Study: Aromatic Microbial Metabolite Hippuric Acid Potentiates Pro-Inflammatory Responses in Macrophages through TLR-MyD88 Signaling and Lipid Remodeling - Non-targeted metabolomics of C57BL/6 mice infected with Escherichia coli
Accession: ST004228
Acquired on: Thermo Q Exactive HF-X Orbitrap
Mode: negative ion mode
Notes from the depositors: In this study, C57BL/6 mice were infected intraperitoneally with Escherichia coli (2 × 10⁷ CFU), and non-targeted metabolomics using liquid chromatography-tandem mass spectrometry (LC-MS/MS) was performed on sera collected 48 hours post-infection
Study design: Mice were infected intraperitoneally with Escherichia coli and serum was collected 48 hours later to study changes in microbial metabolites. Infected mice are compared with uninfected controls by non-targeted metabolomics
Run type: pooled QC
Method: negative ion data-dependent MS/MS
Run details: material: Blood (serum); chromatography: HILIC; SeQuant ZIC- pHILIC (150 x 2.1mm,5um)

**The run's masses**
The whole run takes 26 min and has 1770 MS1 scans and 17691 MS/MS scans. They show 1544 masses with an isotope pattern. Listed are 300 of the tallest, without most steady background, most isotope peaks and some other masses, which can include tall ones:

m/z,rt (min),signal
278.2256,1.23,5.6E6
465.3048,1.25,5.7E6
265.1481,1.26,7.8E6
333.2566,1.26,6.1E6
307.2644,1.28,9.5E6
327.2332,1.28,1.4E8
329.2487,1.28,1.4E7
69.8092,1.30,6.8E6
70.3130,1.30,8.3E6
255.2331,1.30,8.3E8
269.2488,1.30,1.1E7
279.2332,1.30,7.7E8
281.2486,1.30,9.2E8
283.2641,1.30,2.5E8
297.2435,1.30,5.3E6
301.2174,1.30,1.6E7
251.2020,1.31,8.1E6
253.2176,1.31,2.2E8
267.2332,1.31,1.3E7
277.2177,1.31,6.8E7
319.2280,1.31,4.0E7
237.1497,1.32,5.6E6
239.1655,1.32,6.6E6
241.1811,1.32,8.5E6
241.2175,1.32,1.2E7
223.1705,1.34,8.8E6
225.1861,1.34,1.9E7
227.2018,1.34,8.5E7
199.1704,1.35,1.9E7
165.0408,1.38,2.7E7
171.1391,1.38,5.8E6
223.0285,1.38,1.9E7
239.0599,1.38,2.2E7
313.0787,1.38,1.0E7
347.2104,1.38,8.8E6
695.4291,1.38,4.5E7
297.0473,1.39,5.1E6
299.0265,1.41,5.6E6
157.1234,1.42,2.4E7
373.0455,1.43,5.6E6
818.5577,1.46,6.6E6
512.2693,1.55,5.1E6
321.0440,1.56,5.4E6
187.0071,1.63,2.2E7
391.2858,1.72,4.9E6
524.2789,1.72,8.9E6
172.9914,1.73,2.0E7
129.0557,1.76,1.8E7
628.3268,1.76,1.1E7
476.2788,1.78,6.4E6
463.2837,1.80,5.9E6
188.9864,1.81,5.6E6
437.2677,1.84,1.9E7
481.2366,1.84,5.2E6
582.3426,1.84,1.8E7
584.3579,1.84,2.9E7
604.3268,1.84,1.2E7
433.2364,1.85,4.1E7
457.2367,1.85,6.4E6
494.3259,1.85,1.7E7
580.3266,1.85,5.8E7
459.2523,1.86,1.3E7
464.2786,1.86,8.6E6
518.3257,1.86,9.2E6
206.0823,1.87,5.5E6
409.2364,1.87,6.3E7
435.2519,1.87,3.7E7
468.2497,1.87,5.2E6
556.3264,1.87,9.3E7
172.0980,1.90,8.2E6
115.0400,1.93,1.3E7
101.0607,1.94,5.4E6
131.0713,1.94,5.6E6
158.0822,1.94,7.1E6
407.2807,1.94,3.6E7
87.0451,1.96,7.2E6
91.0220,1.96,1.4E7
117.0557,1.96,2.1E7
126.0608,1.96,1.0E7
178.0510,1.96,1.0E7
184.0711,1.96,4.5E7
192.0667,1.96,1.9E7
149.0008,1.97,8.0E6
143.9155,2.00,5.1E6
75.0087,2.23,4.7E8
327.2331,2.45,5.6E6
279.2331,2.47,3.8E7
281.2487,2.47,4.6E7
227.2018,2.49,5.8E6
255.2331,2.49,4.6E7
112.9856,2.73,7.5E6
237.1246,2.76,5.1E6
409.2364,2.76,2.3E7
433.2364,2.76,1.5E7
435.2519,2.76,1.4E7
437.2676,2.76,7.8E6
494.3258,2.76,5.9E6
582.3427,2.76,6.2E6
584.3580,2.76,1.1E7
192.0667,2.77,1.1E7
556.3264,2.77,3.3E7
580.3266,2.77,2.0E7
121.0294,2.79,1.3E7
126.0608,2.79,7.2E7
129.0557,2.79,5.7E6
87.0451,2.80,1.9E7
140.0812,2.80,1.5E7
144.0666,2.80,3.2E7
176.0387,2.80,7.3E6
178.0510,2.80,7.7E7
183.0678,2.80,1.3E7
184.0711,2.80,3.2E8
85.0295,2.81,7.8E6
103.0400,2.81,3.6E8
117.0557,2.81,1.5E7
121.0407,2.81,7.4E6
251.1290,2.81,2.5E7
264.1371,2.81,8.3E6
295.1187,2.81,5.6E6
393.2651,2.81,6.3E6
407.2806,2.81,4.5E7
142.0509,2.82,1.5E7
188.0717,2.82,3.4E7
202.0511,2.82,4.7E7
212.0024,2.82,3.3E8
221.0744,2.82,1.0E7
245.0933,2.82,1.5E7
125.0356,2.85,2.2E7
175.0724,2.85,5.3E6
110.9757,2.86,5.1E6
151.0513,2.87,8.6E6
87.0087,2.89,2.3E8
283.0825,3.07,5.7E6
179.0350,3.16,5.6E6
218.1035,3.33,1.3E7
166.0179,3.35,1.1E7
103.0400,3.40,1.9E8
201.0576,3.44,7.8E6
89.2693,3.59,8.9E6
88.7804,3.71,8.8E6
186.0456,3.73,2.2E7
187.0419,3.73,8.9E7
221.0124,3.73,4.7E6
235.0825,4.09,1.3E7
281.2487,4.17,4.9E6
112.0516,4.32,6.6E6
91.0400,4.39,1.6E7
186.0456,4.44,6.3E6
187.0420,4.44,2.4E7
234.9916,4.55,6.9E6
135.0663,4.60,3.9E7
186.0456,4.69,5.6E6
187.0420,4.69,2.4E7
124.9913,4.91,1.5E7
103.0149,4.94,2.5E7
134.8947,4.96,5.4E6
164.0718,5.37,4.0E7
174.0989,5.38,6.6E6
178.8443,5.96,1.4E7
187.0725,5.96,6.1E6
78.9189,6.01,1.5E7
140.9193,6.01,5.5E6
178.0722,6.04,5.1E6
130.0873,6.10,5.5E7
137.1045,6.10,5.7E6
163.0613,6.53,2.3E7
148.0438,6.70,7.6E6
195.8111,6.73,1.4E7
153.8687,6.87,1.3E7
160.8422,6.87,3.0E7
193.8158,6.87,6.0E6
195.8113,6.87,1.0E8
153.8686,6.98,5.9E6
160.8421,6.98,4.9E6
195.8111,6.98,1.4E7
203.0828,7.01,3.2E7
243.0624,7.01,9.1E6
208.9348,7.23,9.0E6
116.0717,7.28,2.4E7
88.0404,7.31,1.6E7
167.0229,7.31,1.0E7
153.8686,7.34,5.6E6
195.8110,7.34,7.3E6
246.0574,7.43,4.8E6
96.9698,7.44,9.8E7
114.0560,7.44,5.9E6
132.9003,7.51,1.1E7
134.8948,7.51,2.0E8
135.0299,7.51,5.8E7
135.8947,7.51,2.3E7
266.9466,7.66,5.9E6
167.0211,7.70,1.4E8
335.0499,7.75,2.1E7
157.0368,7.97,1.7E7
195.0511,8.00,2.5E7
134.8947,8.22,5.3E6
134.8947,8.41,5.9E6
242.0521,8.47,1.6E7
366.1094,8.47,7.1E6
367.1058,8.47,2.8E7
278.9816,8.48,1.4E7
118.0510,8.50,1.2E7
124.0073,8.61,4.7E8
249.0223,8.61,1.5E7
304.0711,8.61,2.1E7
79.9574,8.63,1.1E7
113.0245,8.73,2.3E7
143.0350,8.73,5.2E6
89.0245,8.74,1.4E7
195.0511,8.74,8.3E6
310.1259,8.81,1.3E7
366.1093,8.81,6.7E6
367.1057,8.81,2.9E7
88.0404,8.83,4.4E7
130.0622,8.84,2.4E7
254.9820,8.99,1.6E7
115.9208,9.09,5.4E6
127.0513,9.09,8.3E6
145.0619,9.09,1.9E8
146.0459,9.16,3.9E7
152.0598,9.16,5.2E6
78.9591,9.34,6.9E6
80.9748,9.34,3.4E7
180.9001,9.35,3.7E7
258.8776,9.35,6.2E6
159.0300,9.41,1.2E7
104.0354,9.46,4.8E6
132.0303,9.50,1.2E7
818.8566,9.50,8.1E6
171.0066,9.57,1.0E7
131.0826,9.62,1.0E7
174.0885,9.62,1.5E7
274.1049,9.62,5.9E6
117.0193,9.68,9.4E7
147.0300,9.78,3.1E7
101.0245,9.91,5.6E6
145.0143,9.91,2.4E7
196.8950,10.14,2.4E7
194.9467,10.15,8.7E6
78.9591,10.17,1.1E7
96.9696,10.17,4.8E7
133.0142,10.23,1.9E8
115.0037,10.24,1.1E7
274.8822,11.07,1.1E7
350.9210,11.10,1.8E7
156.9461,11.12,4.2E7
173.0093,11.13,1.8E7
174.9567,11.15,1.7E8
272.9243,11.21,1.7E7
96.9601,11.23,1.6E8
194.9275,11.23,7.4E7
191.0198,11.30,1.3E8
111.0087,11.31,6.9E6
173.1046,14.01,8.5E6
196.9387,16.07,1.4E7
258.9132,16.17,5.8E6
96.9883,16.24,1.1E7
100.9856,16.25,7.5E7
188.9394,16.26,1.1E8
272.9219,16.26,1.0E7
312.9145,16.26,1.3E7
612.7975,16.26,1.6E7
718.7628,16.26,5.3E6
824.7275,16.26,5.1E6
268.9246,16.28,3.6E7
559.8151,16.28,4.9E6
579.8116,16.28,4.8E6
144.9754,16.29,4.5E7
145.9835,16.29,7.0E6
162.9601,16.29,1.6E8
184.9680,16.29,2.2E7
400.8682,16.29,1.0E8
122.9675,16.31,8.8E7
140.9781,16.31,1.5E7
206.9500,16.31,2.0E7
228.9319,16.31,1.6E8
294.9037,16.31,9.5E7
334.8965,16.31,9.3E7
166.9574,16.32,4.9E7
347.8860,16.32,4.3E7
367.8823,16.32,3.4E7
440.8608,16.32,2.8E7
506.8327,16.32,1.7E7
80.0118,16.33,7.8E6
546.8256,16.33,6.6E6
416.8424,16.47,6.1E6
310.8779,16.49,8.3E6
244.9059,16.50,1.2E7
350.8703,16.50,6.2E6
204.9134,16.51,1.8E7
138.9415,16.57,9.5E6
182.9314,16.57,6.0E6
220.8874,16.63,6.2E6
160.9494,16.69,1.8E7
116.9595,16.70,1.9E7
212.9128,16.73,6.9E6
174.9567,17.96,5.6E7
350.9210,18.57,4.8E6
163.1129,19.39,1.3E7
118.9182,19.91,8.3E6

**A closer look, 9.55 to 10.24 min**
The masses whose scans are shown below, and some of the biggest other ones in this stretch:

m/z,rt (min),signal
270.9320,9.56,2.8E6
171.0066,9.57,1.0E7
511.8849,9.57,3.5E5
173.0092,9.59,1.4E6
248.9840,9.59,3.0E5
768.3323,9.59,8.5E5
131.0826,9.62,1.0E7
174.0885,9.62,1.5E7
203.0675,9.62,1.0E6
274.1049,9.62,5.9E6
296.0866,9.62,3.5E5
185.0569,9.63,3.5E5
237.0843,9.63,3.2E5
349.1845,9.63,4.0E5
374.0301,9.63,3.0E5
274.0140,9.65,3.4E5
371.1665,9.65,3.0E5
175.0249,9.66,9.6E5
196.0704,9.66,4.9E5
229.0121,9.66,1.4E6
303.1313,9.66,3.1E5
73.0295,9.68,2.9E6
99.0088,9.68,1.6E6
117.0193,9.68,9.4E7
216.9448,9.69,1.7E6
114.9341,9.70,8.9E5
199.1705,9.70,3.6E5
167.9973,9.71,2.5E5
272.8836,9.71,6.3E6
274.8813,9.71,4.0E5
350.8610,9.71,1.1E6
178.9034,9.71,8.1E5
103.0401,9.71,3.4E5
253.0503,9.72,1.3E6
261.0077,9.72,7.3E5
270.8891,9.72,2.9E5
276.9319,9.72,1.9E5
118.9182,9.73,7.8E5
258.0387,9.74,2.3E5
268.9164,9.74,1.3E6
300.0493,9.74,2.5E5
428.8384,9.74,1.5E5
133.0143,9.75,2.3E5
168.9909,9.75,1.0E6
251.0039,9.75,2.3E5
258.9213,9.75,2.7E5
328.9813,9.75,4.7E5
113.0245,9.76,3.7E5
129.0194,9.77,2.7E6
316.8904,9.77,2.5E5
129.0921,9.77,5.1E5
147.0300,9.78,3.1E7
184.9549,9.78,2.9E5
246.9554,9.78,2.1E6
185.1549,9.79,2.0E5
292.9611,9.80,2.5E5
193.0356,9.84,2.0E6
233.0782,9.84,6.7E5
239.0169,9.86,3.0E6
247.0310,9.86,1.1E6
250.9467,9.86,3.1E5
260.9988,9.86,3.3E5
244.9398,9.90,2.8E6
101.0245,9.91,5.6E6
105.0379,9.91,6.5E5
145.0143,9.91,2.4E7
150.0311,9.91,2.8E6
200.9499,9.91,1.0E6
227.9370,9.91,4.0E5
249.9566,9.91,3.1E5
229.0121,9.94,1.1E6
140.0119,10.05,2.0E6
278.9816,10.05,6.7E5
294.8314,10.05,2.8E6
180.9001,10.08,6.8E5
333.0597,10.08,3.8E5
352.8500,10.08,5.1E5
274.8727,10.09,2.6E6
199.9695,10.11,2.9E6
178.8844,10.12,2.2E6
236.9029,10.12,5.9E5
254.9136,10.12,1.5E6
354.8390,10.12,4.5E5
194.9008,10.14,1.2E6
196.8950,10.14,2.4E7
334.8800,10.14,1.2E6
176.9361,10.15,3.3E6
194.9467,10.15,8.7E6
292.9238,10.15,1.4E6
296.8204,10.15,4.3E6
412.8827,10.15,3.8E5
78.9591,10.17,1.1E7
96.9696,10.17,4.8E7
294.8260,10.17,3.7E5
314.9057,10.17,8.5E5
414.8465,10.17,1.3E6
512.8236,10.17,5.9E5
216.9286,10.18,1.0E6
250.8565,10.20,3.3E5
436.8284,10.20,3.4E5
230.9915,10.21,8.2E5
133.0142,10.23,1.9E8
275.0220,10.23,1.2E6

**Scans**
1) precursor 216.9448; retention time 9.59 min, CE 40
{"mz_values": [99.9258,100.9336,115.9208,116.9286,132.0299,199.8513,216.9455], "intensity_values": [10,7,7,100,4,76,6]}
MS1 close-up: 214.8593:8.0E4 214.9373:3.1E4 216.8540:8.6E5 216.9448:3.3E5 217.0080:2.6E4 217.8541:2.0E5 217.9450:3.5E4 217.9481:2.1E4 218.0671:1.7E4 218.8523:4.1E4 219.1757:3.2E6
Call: Reads as inorganic or metal-containing ion. The spectrum may be mixed.

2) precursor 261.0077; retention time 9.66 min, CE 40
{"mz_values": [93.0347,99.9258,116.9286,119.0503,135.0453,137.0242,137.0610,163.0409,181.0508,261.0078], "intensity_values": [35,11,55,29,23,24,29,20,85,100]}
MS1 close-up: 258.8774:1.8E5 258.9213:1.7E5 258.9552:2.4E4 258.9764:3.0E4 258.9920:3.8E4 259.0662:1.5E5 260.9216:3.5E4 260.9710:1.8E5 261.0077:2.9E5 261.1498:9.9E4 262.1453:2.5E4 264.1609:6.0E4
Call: Fragments: 181.0508 C9H9O4-, 137.0610 C8H9O2-, 137.0242 C7H5O3-, 135.0453 C8H7O2-, 119.0503 C8H7O-, 93.0347 C6H5O-. Likely formula C9H10O7S ([M-H]-, ion C9H9O7S-).

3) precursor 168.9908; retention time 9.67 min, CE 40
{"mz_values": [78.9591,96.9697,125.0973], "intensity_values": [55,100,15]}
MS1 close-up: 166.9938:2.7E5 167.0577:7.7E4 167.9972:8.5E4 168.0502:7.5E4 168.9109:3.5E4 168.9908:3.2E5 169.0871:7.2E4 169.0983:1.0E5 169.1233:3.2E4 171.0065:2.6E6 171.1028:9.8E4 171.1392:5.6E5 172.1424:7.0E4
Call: Assigned product ions: 96.9697 H2O4P-, 78.9591 O3P-. Tentatively Glyceraldehyde 3-phosphate, O=CC(O)COP(=O)(O)O (C3H7O6P, [M-H]-).
Chance of each structure for C3H7O6P [M-H]-:
  0.70 Glyceraldehyde 3-phosphate, O=CC(O)COP(=O)(O)O
  0.30 other

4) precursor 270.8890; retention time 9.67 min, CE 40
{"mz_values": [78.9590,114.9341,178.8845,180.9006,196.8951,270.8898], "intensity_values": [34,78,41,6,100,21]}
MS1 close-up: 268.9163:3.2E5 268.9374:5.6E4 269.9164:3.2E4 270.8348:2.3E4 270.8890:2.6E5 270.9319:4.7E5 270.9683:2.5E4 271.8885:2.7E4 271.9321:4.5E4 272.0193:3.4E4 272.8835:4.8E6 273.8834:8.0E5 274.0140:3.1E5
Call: Reads as inorganic or metal-containing ion. The spectrum may be mixed.

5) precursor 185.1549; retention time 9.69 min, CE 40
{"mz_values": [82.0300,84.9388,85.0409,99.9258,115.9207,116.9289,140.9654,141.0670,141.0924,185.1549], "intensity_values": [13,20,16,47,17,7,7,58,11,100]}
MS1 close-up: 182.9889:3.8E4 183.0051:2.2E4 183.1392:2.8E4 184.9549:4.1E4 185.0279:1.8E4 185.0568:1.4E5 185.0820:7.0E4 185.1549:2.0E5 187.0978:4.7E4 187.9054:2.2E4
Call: Likely formula C11H22O2 ([M-H]-, ion C11H21O2-). Much of the strong signal is not assigned to this ion. The spectrum may be mixed.

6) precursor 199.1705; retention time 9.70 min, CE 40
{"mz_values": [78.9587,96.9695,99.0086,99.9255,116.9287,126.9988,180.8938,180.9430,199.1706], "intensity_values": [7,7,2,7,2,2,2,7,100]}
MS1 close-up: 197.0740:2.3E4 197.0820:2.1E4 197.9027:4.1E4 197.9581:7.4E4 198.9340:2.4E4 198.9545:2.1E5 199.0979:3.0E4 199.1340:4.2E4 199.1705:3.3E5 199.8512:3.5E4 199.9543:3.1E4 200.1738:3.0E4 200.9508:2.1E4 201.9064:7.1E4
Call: Composition C12H23O2-; not identified further.

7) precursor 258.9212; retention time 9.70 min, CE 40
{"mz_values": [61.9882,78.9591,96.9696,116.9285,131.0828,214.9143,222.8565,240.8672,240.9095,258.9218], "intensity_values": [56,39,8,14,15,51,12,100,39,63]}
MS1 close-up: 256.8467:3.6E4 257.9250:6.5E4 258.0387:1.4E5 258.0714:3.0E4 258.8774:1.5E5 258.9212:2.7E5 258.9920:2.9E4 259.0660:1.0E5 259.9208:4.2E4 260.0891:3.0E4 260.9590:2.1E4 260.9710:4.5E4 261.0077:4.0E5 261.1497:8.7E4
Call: Reads as inorganic or metal-containing ion. The spectrum may be mixed.

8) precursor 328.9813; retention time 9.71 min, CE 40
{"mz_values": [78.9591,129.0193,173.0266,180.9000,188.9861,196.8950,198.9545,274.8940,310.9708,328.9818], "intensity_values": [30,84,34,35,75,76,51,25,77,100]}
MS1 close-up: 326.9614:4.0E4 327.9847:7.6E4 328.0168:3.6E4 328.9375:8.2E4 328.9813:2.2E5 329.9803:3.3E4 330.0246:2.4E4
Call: Reads as inorganic or metal-containing ion.

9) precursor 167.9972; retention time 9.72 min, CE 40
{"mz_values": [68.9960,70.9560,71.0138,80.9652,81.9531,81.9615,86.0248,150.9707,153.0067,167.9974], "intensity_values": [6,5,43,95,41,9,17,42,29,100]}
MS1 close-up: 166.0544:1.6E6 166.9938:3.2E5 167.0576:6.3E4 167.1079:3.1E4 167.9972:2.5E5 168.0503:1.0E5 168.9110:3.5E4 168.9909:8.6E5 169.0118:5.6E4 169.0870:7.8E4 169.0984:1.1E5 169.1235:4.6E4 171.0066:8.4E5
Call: Assigned ions: 150.9707 C3H3O5S-, 86.0248 C3H4NO2-, 80.9652 HO3S-, 71.0138 C3H3O2-. [M-H]- of C3H7NO5S, probably cysteic acid, NC(CS(=O)(=O)O)C(=O)O. Class: Carboxylic acids and derivatives.
Chance of each structure for C3H7NO5S [M-H]-:
  0.77 cysteic acid, NC(CS(=O)(=O)O)C(=O)O
  0.23 other

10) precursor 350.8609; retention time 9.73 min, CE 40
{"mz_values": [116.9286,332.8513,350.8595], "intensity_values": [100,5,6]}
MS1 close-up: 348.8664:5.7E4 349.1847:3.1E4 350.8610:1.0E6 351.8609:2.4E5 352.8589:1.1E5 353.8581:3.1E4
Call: Reads as inorganic or metal-containing ion.

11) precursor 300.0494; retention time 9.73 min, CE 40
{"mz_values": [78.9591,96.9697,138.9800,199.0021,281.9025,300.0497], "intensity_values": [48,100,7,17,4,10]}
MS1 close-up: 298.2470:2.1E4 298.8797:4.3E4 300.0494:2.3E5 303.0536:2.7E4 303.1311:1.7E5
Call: Assigned product ions: 199.0021 C4H8O7P-, 138.9800 C2H4O5P-, 96.9697 H2O4P-, 78.9591 O3P-. Tentatively N-Acetyl-D-Glucosamine 6-Phosphate, CC(=O)NC1C(O)OC(COP(=O)(O)O)C(O)C1O (C8H16NO9P, [M-H]-). Class: Organooxygen compounds.
Chance of each structure for C8H16NO9P [M-H]-:
  0.60 N-Acetyl-D-Glucosamine 6-Phosphate, CC(=O)NC1C(O)OC(COP(=O)(O)O)C(O)C1O
  0.07 CC(=O)NC(C=O)C(O)C(O)C(O)COP(=O)(O)O
  0.33 other

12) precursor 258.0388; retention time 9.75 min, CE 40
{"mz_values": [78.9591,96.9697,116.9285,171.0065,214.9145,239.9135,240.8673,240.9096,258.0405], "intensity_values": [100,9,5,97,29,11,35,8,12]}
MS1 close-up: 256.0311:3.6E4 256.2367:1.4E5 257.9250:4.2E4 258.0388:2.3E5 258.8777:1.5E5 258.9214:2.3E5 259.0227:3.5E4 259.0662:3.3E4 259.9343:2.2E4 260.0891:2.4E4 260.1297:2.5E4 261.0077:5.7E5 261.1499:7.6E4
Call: Peaks explained: 171.0065 C3H8O6P-, 96.9697 H2O4P-, 78.9591 O3P-. Tentatively glycero-3-phosphoserine, NC(COP(=O)(O)OCC(O)CO)C(=O)O (C6H14NO8P, [M-H]-). Class: Glycerophospholipids.
Chance of each structure for C6H14NO8P [M-H]-:
  0.61 glycero-3-phosphoserine, NC(COP(=O)(O)OCC(O)CO)C(=O)O
  0.05 NC(COP(=O)(O)OC(CO)CO)C(=O)O
  0.34 other

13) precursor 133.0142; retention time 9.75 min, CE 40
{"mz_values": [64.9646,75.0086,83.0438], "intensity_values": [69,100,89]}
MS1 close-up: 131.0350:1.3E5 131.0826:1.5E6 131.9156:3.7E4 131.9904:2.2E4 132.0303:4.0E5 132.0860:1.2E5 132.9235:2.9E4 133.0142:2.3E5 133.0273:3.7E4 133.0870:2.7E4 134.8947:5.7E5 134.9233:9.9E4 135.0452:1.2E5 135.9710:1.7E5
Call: Composition C4H5O5-; not identified further.

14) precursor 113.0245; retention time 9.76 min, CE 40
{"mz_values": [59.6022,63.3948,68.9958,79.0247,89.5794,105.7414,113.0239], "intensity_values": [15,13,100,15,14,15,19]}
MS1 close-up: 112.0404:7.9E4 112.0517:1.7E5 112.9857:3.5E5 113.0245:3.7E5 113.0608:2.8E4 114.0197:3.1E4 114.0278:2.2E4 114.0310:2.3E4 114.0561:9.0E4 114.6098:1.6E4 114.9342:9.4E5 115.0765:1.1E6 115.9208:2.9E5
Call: Composition C5H5O3-; not identified further. A better scan would help confirm this. Much of the strong signal is not assigned to this ion. The spectrum may be mixed.

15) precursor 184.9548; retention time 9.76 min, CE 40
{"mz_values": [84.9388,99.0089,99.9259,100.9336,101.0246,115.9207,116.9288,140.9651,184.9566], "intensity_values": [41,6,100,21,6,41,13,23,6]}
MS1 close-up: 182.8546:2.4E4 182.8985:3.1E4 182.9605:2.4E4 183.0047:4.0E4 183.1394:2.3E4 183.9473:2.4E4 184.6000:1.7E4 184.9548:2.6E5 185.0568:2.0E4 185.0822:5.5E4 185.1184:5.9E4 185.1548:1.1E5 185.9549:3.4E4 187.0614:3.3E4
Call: Reads as inorganic or metal-containing ion.

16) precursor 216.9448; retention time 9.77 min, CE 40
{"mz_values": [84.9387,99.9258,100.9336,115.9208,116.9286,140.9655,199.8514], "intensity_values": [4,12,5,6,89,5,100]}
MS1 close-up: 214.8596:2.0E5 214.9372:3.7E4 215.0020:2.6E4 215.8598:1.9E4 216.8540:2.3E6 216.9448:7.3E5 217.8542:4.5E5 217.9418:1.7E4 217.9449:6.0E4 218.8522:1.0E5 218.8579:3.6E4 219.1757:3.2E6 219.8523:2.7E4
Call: Reads as inorganic or metal-containing ion. The spectrum may be mixed.

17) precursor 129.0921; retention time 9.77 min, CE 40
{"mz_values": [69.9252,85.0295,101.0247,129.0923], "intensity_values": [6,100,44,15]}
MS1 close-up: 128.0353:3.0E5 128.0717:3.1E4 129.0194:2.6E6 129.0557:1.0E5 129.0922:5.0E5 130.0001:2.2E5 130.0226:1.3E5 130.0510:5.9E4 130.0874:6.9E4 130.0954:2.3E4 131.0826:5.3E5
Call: Likely formula C7H14O2 ([M-H]-, ion C7H13O2-). The spectrum may be mixed.

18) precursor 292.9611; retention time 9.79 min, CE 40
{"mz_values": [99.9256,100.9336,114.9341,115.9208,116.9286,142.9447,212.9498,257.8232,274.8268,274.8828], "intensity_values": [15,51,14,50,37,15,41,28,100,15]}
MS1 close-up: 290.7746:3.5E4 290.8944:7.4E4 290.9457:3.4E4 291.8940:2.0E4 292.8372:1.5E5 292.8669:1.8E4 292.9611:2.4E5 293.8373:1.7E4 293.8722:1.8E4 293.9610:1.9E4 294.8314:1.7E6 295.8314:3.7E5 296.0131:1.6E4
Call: Reads as inorganic or metal-containing ion.

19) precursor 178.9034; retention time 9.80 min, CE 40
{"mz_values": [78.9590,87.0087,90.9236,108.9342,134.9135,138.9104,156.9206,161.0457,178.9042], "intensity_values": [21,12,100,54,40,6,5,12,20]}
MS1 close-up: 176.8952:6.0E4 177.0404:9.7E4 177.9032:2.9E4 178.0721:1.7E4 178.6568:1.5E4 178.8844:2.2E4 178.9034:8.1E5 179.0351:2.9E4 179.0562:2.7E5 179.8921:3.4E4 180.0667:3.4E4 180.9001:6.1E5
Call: Reads as inorganic or metal-containing ion.

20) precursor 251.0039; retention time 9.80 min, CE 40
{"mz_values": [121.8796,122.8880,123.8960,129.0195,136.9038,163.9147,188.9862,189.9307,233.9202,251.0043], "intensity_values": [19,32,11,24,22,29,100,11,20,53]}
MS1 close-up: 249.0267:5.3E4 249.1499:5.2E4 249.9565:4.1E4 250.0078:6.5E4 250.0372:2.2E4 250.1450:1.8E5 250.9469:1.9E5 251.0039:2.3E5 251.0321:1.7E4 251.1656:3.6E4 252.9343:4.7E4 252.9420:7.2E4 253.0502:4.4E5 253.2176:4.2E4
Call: Reads as inorganic or metal-containing ion. The spectrum may be mixed.

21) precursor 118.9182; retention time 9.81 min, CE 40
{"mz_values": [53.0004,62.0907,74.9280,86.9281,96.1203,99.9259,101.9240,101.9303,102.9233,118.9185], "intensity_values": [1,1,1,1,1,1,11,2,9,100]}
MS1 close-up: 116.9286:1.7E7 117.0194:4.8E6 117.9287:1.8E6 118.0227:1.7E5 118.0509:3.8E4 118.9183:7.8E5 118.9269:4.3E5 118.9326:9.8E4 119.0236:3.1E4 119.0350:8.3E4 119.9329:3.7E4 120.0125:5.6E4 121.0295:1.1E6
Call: Reads as inorganic or metal-containing ion.

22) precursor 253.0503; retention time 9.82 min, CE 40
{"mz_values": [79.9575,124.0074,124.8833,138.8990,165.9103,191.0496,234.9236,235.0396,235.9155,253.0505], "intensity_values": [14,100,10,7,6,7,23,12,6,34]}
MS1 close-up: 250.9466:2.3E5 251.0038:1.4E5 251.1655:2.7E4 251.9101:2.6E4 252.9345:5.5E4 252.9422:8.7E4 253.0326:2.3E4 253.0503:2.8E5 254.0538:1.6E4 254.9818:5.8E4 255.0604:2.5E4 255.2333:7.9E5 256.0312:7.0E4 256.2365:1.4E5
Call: Tentative formulas, best first: C7H13N2O6S-, score 0.44. Mass differences fit H2O to 235.0396, C5H7NO3 to 124.0074.

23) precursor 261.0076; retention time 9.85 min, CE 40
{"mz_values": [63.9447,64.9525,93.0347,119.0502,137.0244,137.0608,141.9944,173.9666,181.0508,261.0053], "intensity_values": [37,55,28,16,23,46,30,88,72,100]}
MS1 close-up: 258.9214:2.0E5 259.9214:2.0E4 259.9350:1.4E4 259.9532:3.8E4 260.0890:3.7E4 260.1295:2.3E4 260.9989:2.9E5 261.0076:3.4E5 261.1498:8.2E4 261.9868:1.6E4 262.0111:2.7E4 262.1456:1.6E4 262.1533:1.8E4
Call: Mass differences fit SO3 to 181.0508. The spectrum may be mixed.

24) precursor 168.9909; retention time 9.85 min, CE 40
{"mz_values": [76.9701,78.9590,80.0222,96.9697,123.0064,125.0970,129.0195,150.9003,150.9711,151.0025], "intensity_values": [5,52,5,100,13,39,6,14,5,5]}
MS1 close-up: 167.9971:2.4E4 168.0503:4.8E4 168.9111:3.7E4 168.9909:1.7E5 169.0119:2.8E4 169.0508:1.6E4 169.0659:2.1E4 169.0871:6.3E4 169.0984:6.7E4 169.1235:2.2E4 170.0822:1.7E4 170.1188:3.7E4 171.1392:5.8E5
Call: Fragments: 96.9697 H2O4P-, 78.9590 O3P-. Tentatively Glyceraldehyde 3-phosphate, O=CC(O)COP(=O)(O)O (C3H7O6P, [M-H]-). The spectrum may be mixed.
Chance of each structure for C3H7O6P [M-H]-:
  0.67 Glyceraldehyde 3-phosphate, O=CC(O)COP(=O)(O)O
  0.33 other

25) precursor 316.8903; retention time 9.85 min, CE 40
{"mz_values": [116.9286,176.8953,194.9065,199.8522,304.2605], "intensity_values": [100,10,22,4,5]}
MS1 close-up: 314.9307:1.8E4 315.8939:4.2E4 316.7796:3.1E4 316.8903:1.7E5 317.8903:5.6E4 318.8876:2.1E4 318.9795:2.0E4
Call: Reads as inorganic or metal-containing ion.

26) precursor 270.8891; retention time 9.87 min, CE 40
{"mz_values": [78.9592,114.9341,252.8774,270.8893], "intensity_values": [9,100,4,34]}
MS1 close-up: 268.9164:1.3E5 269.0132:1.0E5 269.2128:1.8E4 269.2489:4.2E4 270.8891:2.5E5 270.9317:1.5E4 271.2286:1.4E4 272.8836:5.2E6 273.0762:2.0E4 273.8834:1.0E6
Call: Reads as inorganic or metal-containing ion.

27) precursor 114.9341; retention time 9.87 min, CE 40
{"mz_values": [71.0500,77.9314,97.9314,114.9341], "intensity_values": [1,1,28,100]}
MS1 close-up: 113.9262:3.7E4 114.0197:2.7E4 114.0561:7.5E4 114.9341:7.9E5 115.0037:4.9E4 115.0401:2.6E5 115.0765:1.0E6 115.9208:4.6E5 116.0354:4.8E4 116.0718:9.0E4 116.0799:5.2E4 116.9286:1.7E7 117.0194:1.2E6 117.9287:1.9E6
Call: Reads as inorganic or metal-containing ion. The spectrum may be mixed.

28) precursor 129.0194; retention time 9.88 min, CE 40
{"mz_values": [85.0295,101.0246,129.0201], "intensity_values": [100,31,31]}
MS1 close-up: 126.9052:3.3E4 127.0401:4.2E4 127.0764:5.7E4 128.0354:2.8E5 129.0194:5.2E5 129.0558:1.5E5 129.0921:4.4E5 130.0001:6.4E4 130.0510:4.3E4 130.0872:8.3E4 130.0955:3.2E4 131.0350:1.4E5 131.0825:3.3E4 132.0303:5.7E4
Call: Composition C5H5O4-; not identified further. Another ion of the same compound would help confirm this.

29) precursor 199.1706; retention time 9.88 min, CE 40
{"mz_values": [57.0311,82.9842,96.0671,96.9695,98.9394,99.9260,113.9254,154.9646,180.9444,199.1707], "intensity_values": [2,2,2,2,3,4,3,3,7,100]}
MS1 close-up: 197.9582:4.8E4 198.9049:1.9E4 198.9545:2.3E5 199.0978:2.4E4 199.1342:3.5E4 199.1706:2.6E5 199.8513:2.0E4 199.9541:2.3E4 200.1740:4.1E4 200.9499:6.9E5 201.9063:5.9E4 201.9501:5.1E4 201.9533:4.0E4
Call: Tentative composition C12H23O2-. A better scan would help confirm this. The spectrum may be mixed.

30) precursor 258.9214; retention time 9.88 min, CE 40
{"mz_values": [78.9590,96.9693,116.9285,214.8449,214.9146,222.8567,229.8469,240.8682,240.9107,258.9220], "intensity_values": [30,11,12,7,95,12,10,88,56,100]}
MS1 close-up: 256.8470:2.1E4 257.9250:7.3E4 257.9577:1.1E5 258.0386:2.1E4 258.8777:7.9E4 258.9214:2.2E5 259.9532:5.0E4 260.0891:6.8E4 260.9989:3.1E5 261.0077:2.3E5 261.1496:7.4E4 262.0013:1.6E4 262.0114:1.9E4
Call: Reads as inorganic or metal-containing ion.

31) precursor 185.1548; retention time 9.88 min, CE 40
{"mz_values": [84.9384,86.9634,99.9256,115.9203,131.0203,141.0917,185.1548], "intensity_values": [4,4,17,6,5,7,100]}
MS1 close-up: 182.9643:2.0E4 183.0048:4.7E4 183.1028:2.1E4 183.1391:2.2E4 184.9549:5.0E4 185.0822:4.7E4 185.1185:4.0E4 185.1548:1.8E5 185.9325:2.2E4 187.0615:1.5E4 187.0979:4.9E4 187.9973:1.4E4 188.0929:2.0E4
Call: Likely formula C11H22O2 ([M-H]-, ion C11H21O2-).

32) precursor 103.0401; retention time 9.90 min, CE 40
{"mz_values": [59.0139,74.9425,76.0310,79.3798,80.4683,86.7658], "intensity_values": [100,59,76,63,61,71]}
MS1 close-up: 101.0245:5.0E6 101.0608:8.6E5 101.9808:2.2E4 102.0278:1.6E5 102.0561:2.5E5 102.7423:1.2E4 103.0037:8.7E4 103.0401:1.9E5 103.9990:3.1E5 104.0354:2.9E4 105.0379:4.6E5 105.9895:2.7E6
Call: Composition C4H7O3-; not identified further. Much of the strong signal is not assigned to this ion.

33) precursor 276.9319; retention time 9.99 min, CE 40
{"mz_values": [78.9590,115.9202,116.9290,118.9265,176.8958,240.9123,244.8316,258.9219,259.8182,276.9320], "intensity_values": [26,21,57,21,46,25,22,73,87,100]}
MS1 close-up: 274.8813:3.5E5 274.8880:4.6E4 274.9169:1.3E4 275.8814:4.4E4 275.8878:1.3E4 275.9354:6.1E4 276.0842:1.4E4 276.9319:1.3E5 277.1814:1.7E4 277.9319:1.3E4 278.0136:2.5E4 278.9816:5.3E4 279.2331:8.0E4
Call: Reads as inorganic or metal-containing ion.

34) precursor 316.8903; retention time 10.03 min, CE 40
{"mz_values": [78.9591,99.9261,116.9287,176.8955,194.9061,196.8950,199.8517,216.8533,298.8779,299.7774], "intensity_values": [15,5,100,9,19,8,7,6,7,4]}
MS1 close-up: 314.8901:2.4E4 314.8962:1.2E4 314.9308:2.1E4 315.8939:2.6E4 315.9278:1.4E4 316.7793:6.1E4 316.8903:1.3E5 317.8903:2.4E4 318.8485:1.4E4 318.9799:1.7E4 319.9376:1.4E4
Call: Reads as inorganic or metal-containing ion.

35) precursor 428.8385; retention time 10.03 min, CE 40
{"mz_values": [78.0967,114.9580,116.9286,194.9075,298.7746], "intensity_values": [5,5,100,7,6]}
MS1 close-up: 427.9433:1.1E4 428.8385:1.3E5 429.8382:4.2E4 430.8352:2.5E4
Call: Reads as inorganic or metal-containing ion.

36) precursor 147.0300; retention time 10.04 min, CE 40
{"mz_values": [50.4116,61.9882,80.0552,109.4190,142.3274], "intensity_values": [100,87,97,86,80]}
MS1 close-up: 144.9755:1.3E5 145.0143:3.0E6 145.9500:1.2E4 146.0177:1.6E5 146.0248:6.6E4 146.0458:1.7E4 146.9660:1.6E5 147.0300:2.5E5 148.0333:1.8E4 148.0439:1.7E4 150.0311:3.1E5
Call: Composition C5H7O5-; not identified further. A better scan would help confirm this. Much of the strong signal is not assigned to this ion.

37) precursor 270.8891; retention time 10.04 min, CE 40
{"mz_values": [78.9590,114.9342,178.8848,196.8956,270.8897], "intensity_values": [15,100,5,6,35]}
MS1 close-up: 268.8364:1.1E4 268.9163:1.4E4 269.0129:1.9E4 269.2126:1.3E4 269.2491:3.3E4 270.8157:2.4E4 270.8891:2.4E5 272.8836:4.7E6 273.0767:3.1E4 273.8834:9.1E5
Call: Reads as inorganic or metal-containing ion.

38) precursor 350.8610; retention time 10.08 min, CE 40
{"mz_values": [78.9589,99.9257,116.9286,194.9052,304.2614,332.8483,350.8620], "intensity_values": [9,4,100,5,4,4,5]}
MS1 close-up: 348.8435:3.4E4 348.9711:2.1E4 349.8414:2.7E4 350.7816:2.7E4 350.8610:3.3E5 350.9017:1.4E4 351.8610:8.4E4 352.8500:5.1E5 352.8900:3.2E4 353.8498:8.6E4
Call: Reads as inorganic or metal-containing ion.

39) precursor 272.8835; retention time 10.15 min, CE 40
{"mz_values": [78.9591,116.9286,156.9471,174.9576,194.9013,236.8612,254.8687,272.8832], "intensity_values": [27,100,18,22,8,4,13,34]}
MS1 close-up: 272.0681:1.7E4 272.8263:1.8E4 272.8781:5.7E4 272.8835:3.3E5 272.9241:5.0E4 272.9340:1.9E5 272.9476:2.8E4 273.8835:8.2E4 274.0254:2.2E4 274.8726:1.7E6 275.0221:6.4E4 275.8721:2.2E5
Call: Reads as inorganic or metal-containing ion. The spectrum may be mixed.

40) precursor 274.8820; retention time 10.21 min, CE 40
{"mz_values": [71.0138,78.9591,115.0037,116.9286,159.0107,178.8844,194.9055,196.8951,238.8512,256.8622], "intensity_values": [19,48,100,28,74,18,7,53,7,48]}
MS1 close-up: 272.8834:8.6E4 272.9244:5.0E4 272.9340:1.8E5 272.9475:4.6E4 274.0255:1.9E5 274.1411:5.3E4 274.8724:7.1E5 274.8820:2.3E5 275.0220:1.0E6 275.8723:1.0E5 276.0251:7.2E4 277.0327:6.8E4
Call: Reads as inorganic or metal-containing ion. The spectrum may be mixed.

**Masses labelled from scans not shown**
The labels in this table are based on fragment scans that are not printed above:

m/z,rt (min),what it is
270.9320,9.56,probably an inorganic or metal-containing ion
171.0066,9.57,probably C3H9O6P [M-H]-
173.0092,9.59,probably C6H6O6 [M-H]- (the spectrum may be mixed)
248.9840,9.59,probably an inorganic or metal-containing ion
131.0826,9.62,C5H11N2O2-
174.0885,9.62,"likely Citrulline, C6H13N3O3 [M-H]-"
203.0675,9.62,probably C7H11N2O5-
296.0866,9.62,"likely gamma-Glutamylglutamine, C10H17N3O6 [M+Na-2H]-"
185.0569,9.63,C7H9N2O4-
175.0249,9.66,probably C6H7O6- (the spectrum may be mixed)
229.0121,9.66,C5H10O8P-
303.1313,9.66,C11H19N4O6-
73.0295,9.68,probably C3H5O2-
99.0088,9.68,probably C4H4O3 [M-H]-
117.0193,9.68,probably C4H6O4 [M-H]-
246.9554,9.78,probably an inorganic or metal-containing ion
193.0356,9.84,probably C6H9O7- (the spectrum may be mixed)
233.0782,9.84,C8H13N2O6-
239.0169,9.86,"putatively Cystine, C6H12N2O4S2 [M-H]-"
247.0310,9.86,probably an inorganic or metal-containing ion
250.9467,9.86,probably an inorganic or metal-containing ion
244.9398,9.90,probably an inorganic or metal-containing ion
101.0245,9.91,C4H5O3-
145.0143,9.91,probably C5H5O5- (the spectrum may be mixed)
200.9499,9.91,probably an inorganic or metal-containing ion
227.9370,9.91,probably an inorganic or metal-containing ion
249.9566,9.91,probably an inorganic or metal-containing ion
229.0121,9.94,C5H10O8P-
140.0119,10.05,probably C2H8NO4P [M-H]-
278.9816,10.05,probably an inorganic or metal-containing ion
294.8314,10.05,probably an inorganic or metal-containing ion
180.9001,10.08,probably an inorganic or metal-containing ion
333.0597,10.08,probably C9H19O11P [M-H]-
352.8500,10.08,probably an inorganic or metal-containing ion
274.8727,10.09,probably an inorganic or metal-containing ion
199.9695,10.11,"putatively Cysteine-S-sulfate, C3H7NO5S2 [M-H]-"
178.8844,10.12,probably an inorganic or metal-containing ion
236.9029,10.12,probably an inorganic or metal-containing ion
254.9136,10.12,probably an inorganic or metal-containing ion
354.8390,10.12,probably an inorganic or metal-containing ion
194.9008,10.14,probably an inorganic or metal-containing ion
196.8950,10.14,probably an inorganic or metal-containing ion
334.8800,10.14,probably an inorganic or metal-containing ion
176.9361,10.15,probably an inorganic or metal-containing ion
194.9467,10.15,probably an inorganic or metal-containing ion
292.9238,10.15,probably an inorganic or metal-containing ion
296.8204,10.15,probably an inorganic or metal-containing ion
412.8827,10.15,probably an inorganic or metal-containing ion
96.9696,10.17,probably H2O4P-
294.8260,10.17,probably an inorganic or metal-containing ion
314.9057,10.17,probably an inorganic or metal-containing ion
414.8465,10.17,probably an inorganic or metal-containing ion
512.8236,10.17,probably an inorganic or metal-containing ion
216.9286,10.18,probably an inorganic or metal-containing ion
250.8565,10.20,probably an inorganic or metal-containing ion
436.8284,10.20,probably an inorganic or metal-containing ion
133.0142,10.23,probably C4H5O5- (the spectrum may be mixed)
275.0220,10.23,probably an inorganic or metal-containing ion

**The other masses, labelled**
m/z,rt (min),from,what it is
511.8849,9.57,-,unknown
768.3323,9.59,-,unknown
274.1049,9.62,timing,probably [M-H]- of the molecule that gives 296.0866 (likely gamma-Glutamylglutamine)
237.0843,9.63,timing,probably [M+NO3]- of the molecule that gives 174.0885 (likely Citrulline)
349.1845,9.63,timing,probably [2M-H]- of the molecule that gives 174.0885 (likely Citrulline)
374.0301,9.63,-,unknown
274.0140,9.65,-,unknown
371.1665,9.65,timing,probably [2M+Na-2H]- of the molecule that gives 174.0885 (likely Citrulline)
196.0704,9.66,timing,probably [M+Na-2H]- of the molecule that gives 174.0885 (likely Citrulline)
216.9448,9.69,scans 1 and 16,probably an inorganic or metal-containing ion
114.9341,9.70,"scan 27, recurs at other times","probably an inorganic or metal-containing ion (perhaps background, or a peak's tail)"
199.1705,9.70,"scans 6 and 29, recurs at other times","probably C12H23O2- (perhaps background, or a peak's tail)"
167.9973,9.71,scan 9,"likely cysteic acid, C3H7NO5S [M-H]-"
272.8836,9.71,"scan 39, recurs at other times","probably an inorganic or metal-containing ion (perhaps background, or a peak's tail)"
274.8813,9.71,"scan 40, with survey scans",probably an isotope peak of 272.8836
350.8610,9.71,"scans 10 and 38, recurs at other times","probably an inorganic or metal-containing ion (perhaps background, or a peak's tail)"
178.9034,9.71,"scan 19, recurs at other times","probably an inorganic or metal-containing ion (perhaps background, or a peak's tail)"
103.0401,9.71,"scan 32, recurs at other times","probably C4H7O3- (the spectrum may be mixed) (perhaps background, or a peak's tail)"
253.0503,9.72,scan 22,unknown
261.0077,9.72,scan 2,probably C9H10O7S [M-H]-
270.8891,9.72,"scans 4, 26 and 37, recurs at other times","probably an inorganic or metal-containing ion (perhaps background, or a peak's tail)"
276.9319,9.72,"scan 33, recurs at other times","probably an inorganic or metal-containing ion (perhaps background, or a peak's tail)"
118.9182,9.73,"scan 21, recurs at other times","probably an inorganic or metal-containing ion (perhaps background, or a peak's tail)"
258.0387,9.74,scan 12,"tentatively glycero-3-phosphoserine, C6H14NO8P [M-H]-"
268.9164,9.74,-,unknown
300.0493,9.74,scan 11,"tentatively N-Acetyl-D-Glucosamine 6-Phosphate, C8H16NO9P [M-H]-"
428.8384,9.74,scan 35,probably an inorganic or metal-containing ion
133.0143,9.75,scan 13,probably C4H5O5-
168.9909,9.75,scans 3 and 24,"tentatively Glyceraldehyde 3-phosphate, C3H7O6P [M-H]-"
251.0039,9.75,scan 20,probably an inorganic or metal-containing ion
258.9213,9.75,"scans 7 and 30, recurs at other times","probably an inorganic or metal-containing ion (perhaps background, or a peak's tail)"
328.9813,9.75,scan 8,probably an inorganic or metal-containing ion
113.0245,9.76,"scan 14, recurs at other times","probably C5H5O3- (the spectrum may be mixed) (perhaps background, or a peak's tail)"
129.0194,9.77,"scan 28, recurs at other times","probably C5H5O4- (perhaps background, or a peak's tail)"
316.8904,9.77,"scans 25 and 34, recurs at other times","probably an inorganic or metal-containing ion (perhaps background, or a peak's tail)"
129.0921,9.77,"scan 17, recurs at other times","probably C7H14O2 [M-H]- (the spectrum may be mixed) (perhaps background, or a peak's tail)"
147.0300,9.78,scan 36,probably C5H7O5- (the spectrum may be mixed)
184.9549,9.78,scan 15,probably an inorganic or metal-containing ion
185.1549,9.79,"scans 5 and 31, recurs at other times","probably C11H22O2 [M-H]- (the spectrum may be mixed) (perhaps background, or a peak's tail)"
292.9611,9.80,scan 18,probably an inorganic or metal-containing ion
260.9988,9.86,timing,probably [M+Na-2H]- of the molecule that gives 239.0169 (putatively Cystine)
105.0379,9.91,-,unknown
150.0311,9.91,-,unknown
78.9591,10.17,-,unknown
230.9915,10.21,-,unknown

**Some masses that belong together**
- At 9.62 min, 5 masses probably come from one molecule, likely Citrulline (C6H13N3O3): 174.0885 [M-H]-, 237.0843 [M+NO3]-, 196.0704 [M+Na-2H]-, 349.1845 [2M-H]- and 371.1665 [2M+Na-2H]-.
- At 9.62 min, 2 masses probably come from one molecule, likely gamma-Glutamylglutamine (C10H17N3O6): 296.0866 [M+Na-2H]- and 274.1049 [M-H]-.
- At 9.86 min, 2 masses probably come from one molecule, putatively Cystine (C6H12N2O4S2): 239.0169 [M-H]- and 260.9988 [M+Na-2H]-.